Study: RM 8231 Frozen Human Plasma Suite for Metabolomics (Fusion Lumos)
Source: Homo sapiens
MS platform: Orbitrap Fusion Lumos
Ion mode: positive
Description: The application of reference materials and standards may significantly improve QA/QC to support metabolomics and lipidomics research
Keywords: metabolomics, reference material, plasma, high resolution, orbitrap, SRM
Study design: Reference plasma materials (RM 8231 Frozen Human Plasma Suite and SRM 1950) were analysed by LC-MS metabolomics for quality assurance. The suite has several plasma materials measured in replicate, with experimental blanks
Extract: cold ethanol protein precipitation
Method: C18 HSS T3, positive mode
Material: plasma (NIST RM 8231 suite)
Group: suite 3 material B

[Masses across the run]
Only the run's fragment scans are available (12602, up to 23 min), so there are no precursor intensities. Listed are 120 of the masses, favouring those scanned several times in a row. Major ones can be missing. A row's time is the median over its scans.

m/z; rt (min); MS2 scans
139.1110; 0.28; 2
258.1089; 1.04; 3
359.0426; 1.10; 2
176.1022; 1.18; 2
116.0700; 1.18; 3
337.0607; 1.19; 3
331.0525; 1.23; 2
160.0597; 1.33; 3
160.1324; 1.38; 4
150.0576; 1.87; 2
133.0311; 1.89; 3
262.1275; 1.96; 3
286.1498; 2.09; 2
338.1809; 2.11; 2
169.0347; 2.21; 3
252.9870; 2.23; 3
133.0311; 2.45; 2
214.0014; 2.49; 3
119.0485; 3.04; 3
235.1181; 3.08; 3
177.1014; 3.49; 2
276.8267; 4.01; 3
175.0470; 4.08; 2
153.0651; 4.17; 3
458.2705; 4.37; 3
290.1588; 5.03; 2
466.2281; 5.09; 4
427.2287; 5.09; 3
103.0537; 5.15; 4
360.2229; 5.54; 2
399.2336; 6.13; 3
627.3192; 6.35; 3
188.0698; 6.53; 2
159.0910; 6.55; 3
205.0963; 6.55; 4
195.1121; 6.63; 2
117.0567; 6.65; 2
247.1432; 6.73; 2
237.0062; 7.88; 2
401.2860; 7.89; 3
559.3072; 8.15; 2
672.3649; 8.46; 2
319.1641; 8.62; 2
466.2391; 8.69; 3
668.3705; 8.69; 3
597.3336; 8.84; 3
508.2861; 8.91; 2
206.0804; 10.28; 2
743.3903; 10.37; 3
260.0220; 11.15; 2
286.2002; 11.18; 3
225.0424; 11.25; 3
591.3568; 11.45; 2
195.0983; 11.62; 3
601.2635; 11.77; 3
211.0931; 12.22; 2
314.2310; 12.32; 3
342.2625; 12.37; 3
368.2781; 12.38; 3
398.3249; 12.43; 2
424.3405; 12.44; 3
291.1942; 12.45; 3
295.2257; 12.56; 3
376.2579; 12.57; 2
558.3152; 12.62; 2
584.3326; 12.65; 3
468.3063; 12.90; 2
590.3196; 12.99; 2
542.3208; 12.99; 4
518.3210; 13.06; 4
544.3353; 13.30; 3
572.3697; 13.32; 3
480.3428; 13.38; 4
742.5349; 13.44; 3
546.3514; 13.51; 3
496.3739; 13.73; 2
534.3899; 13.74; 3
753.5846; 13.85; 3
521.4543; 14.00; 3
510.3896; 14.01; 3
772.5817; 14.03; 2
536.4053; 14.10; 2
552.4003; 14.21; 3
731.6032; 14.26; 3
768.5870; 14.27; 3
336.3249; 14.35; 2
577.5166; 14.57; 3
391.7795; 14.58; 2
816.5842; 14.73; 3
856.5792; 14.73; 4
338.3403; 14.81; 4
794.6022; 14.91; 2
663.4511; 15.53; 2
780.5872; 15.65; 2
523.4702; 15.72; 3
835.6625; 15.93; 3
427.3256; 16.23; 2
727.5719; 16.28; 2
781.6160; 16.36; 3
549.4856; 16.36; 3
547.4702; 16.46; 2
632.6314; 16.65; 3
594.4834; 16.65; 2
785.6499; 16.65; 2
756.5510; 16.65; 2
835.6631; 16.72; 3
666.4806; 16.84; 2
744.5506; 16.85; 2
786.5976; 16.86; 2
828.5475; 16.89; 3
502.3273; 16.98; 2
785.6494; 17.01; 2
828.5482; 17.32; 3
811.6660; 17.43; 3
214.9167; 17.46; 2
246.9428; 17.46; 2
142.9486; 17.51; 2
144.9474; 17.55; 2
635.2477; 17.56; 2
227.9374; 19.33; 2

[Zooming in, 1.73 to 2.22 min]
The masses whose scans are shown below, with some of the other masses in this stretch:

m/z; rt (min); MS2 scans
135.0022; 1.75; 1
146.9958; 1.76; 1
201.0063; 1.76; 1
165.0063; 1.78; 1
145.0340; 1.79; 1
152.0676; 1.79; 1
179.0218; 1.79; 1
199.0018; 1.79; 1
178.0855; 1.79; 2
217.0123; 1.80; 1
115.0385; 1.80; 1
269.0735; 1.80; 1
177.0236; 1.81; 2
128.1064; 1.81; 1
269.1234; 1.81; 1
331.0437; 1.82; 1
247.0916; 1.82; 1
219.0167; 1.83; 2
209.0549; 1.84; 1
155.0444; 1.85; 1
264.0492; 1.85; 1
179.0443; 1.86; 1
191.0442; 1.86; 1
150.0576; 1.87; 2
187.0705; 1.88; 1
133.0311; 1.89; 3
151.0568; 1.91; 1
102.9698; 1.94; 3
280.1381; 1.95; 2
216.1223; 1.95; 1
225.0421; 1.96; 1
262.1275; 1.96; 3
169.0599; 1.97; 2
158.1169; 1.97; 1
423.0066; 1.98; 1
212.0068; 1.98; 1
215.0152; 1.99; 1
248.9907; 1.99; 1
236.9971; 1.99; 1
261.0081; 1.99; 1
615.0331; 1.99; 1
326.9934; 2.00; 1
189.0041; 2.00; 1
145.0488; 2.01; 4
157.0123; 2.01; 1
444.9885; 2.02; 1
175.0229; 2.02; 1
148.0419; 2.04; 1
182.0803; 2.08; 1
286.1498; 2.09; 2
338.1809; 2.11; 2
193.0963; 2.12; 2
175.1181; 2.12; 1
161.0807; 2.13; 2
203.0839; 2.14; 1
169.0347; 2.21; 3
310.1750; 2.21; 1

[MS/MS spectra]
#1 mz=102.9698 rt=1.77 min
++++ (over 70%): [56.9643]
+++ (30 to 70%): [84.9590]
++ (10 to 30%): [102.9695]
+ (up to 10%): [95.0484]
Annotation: Reads as calcium adduct ion (CaCH3O3+).

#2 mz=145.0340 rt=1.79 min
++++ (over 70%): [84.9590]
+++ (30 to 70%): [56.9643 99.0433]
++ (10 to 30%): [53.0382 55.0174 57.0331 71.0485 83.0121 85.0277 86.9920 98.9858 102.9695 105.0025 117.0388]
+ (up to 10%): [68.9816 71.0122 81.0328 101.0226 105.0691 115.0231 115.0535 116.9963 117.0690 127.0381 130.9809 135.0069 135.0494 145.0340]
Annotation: Mass differences fit CO to 117.0388.

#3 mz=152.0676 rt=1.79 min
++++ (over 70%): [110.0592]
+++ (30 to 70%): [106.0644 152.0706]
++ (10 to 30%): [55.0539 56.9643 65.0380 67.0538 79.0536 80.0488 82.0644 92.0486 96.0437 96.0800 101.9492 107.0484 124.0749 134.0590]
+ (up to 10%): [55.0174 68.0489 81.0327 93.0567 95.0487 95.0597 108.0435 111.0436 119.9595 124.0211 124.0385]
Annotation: Small ions: 110.0592 C6H8NO+, 108.0435 C6H6NO+, 96.0800 C6H10N+, 96.0437 C5H6NO+, 95.0597 C5H7N2+, 82.0644 C5H8N+, 80.0488 C5H6N+, 68.0489 C4H6N+, 67.0538 C5H7+, 55.0539 C4H7+, 55.0174 C3H3O+.

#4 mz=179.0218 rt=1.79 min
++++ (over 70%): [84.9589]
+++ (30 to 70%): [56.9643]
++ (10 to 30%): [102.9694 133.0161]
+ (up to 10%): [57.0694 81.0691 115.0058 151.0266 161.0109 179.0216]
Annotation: Reads as calcium adduct ion (CaC4H11O5+).

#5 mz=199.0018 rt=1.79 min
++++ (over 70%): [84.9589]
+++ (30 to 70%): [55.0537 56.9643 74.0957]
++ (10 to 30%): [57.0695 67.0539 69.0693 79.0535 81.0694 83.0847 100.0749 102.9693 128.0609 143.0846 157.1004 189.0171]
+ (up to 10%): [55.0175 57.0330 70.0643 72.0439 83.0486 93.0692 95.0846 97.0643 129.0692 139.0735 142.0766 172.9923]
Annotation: Small ions: 57.0330 C3H5O+, 55.0175 C3H3O+.

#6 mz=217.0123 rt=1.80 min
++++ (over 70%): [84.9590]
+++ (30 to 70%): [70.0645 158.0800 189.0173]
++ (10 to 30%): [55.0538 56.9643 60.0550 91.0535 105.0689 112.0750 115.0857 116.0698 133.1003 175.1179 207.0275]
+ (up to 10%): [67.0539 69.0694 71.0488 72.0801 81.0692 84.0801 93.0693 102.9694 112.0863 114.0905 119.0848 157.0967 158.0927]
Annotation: Mass differences fit CO to 189.0173.

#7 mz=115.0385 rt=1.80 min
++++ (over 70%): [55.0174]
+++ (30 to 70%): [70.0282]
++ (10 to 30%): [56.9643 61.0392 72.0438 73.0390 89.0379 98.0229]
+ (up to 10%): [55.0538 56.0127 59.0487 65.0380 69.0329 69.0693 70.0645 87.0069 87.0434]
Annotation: Likely formula C5H6O3 ([M+H]+, ion C5H7O3+).

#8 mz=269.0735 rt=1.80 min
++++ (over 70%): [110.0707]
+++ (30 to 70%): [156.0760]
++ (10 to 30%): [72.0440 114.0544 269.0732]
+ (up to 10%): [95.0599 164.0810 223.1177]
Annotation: The ion is C9H14N2NaO6+. Another ion of the same compound would help confirm this.

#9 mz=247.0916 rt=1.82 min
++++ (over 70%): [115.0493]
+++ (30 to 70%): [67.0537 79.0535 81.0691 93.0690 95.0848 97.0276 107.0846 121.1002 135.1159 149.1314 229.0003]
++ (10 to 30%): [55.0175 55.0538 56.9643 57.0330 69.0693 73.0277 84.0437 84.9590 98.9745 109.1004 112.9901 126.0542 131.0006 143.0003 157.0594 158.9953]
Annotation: Likely 5,6-Dihydrouridine, O=C1CCN(C2OC(CO)C(O)C2O)C(=O)N1 (C9H14N2O6, [M+H]+).
Chance of each structure for C9H14N2O6 [M+H]+:
5,6-Dihydrouridine, O=C1CCN(C2OC(CO)C(O)C2O)C(=O)N1: 75%
O=C1NCC(C2OC(CO)C(O)C2O)C(=O)N1: 3%
none of these: 22%
Peak formulas, by exact mass:
m/z 55.0175 C3H3O+
m/z 55.0538 C4H7+
m/z 57.0330 C3H5O+
m/z 67.0537 C5H7+
m/z 69.0693 C5H9+
m/z 73.0277 C3H5O2+
m/z 79.0535 C6H7+
m/z 81.0691 C6H9+
m/z 84.0437 C4H6NO+
m/z 93.0690 C7H9+
m/z 95.0848 C7H11+
m/z 97.0276 C5H5O2+
m/z 107.0846 C8H11+
m/z 109.1004 C8H13+
m/z 115.0493 C4H7N2O2+ (*N1CCC(=O)NC1=O)
m/z 126.0542 C6H8NO2+
m/z 157.0594 C6H9N2O3+ (C3H6O3 lost)

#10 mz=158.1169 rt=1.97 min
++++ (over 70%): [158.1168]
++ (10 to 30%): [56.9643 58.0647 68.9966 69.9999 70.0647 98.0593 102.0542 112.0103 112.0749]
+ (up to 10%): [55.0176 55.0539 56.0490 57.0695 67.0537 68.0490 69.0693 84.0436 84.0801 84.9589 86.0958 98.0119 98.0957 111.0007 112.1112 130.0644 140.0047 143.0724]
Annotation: Likely formula C8H15NO2 ([M+H]+, ion C8H16NO2+).
Peak formulas, by exact mass:
m/z 55.0176 C3H3O+
m/z 55.0539 C4H7+
m/z 56.0490 C3H6N+
m/z 57.0695 C4H9+
m/z 58.0647 C3H8N+
m/z 67.0537 C5H7+ (C3H9NO2 lost)
m/z 68.0490 C4H6N+ (C4H10O2 lost)
m/z 68.9966 C3HO2+
m/z 69.0693 C5H9+ (C3H7NO2 lost)
m/z 70.0647 C4H8N+ (C4H8O2 lost)
m/z 84.0436 C4H6NO+ (C4H10O lost)
m/z 84.0801 C5H10N+ (C3H6O2 lost)
m/z 86.0958 C5H12N+ (C3H4O2 lost)
m/z 98.0593 C5H8NO+ (C3H8O lost)
m/z 98.0957 C6H12N+ (C2H4O2 lost)
m/z 102.0542 C4H8NO2+ (C4H8 lost)
m/z 112.0749 C6H10NO+ (C2H6O lost)
m/z 112.1112 C7H14N+ (CH2O2 lost)
m/z 158.1168 precursor

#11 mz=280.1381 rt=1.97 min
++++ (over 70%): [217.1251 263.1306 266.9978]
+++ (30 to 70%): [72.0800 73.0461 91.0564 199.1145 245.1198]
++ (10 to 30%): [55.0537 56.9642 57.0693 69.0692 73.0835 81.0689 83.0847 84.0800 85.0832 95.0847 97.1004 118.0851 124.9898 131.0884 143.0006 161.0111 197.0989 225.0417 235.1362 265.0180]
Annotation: The ion is C11H22NO7+. This scan alone may not settle the call. Some main peaks are unassigned, so the spectrum may be mixed.

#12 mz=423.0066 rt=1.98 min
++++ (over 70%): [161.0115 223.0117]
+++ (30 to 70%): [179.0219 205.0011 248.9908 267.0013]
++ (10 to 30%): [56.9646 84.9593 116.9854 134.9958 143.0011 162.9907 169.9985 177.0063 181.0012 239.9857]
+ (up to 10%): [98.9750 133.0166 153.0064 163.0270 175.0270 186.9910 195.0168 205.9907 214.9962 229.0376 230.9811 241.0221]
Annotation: Likely metal adduct ion.

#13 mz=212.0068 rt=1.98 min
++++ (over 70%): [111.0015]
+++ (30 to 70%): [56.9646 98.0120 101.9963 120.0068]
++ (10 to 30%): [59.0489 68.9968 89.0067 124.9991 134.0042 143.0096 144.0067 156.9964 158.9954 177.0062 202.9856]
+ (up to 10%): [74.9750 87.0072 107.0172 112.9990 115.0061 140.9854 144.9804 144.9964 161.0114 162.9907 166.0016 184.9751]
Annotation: No annotation.

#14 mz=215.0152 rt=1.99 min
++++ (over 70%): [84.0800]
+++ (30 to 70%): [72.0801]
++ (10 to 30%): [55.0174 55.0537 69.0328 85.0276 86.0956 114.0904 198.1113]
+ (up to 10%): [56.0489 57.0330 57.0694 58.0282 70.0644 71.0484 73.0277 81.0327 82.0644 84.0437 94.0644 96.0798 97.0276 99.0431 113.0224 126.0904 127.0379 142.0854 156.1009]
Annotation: Small ions: 113.0224 C5H5O3+, 85.0276 C4H5O2+, 73.0277 C3H5O2+, 57.0330 C3H5O+, 55.0174 C3H3O+.

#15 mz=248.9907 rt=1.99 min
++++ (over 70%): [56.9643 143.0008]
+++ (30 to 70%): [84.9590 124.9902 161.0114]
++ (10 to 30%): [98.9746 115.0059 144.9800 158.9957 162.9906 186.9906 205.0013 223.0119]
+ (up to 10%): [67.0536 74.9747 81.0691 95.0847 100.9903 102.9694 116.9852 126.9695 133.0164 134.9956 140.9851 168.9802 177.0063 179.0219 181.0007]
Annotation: Reads as calcium adduct ion (CaC6H9O8+).

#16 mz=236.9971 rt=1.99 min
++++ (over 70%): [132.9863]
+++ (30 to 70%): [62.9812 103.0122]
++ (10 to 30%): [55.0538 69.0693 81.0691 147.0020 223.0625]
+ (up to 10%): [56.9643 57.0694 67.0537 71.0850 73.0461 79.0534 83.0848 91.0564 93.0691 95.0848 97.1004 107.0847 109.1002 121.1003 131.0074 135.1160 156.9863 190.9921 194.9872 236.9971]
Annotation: Not annotated.

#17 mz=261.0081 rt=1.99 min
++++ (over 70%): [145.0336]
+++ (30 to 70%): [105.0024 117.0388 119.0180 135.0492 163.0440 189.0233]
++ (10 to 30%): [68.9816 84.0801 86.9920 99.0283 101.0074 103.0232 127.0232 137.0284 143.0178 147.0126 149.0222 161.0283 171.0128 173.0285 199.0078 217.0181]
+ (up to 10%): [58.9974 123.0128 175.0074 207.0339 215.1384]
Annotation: Mass differences fit CO2 to 217.0181.

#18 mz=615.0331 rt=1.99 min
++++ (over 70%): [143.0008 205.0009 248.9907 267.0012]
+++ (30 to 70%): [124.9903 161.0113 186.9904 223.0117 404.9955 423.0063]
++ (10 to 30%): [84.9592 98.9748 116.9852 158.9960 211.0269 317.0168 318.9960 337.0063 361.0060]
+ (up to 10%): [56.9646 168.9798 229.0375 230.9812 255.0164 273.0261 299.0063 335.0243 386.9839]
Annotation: Candidate ion formulas, none certain: C16H25O21P2+, score 0.41.

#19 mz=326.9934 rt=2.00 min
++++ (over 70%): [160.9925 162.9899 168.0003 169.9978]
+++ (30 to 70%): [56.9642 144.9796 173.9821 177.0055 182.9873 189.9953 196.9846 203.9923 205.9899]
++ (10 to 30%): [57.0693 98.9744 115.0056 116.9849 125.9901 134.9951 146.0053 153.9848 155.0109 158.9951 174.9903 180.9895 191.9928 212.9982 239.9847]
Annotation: Likely metal adduct ion.

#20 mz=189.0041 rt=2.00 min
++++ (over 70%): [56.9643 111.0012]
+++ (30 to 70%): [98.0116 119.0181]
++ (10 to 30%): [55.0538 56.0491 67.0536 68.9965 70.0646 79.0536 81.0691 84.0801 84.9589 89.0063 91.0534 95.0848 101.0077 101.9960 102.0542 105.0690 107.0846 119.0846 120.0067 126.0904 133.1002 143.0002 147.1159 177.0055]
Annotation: Small ions: 56.0491 C3H6N+.

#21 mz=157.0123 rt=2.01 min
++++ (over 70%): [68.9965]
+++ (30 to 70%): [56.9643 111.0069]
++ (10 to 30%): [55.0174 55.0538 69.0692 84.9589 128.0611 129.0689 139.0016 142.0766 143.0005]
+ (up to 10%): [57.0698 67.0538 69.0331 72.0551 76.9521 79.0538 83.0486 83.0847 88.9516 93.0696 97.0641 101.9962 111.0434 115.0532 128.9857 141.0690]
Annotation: Likely formula C6H4O5 ([M+H]+, ion C6H5O5+).
Chance of each structure for C6H4O5 [M+H]+:
4-hydroxy-6-oxopyran-2-carboxylic acid, O=C(O)c1cc(O)cc(=O)o1: 10%
2-hydroxy-6-oxopyran-4-carboxylic acid, O=C(O)c1cc(O)oc(=O)c1: 7%
4-hydroxy-6-oxopyran-3-carboxylic acid, O=C(O)c1coc(=O)cc1O: 4%
none of these: 79%
Peak formulas, by exact mass:
m/z 55.0174 C3H3O+
m/z 68.9965 C3HO2+ (C3H4O3 lost)
m/z 69.0331 C4H5O+ (C2O4 lost)
m/z 111.0069 C5H3O3+ (CH2O2 lost)

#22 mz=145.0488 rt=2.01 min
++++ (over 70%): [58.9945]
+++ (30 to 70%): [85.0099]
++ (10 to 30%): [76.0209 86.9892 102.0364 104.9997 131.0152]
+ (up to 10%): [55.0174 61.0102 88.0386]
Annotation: Best ion formula, uncertain: C6H9O4+. This scan alone may not settle the call. Some main peaks are unassigned, so the spectrum may be mixed.

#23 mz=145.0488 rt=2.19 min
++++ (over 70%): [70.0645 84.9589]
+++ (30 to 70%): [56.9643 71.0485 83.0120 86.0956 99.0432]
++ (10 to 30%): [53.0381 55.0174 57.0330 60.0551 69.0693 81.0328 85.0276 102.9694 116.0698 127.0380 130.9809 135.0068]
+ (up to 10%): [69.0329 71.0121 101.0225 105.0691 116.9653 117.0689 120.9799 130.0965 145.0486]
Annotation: Mass differences fit CH2O2 to 99.0432, C2H4O2 to 85.0276, CH2O2 + H2O to 81.0328, C2H2O3 to 71.0485. Small ions: 127.0380 C6H7O3+, 101.0225 C4H5O3+, 99.0432 C5H7O2+, 85.0276 C4H5O2+, 83.0120 C4H3O2+, 81.0328 C5H5O+, 71.0485 C4H7O+, 71.0121 C3H3O2+, 69.0693 C5H9+, 69.0329 C4H5O+, 57.0330 C3H5O+, 55.0174 C3H3O+, 53.0381 C4H5+.

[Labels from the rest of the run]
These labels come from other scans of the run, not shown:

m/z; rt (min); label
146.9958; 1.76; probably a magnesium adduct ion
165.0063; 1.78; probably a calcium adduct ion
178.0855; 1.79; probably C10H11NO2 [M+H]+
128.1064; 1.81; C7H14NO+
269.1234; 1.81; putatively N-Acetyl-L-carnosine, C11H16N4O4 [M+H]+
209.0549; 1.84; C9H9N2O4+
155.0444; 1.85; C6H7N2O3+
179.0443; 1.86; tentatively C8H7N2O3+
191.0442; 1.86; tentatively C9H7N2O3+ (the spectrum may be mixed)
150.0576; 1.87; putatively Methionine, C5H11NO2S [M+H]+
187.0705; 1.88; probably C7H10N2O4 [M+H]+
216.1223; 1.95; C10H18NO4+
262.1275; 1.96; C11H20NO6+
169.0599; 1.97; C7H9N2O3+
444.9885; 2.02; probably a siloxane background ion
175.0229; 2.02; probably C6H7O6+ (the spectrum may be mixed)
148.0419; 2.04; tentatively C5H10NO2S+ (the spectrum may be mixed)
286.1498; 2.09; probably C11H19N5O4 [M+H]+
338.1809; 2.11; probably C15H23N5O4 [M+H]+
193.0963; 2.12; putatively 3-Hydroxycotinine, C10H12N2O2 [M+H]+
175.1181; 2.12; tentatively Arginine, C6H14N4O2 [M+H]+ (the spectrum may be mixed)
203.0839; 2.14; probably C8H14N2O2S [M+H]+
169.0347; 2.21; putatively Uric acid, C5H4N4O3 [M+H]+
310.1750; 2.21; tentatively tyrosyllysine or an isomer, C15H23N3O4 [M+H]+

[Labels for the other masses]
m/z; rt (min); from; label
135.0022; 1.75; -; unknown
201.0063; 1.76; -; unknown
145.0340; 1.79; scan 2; unknown
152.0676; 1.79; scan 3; unknown
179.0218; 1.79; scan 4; probably a calcium adduct ion
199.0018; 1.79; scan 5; unknown
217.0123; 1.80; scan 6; unknown
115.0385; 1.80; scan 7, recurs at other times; probably C5H6O3 [M+H]+ (perhaps background, or a peak's tail)
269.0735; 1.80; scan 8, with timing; probably [M+Na]+ of the molecule that gives 247.0916 (likely 5,6-Dihydrouridine)
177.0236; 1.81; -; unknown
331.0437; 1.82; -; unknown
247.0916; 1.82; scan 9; likely 5,6-Dihydrouridine, C9H14N2O6 [M+H]+
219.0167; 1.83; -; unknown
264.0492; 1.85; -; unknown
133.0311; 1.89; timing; probably [M+H-NH3]+ of the molecule that gives 150.0576 (putatively Methionine)
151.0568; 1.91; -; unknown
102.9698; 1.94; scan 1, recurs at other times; probably a calcium adduct ion (perhaps background, or a peak's tail)
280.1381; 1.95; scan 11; probably C11H22NO7+ (the spectrum may be mixed)
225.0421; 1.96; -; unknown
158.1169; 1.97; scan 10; probably C8H15NO2 [M+H]+
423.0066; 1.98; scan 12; probably a metal adduct ion
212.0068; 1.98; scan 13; unknown
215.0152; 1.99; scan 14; unknown
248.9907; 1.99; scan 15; probably a calcium adduct ion
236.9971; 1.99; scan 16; unknown
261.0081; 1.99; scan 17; unknown
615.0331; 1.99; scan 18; unknown
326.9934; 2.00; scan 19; probably a metal adduct ion
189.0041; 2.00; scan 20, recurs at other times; unknown (perhaps background, or a peak's tail)
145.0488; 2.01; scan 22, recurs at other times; tentatively C6H9O4+ (the spectrum may be mixed) (perhaps background, or a peak's tail)
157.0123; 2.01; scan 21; probably C6H4O5 [M+H]+
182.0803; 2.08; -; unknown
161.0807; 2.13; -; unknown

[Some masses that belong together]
- At 1.82 min, 2 masses probably come from one molecule, likely 5,6-Dihydrouridine (C9H14N2O6): 247.0916 [M+H]+ and 269.0735 [M+Na]+.
- At 1.87 min, 2 masses probably come from one molecule, putatively Methionine (C5H11NO2S): 150.0576 [M+H]+ and 133.0311 [M+H-NH3]+.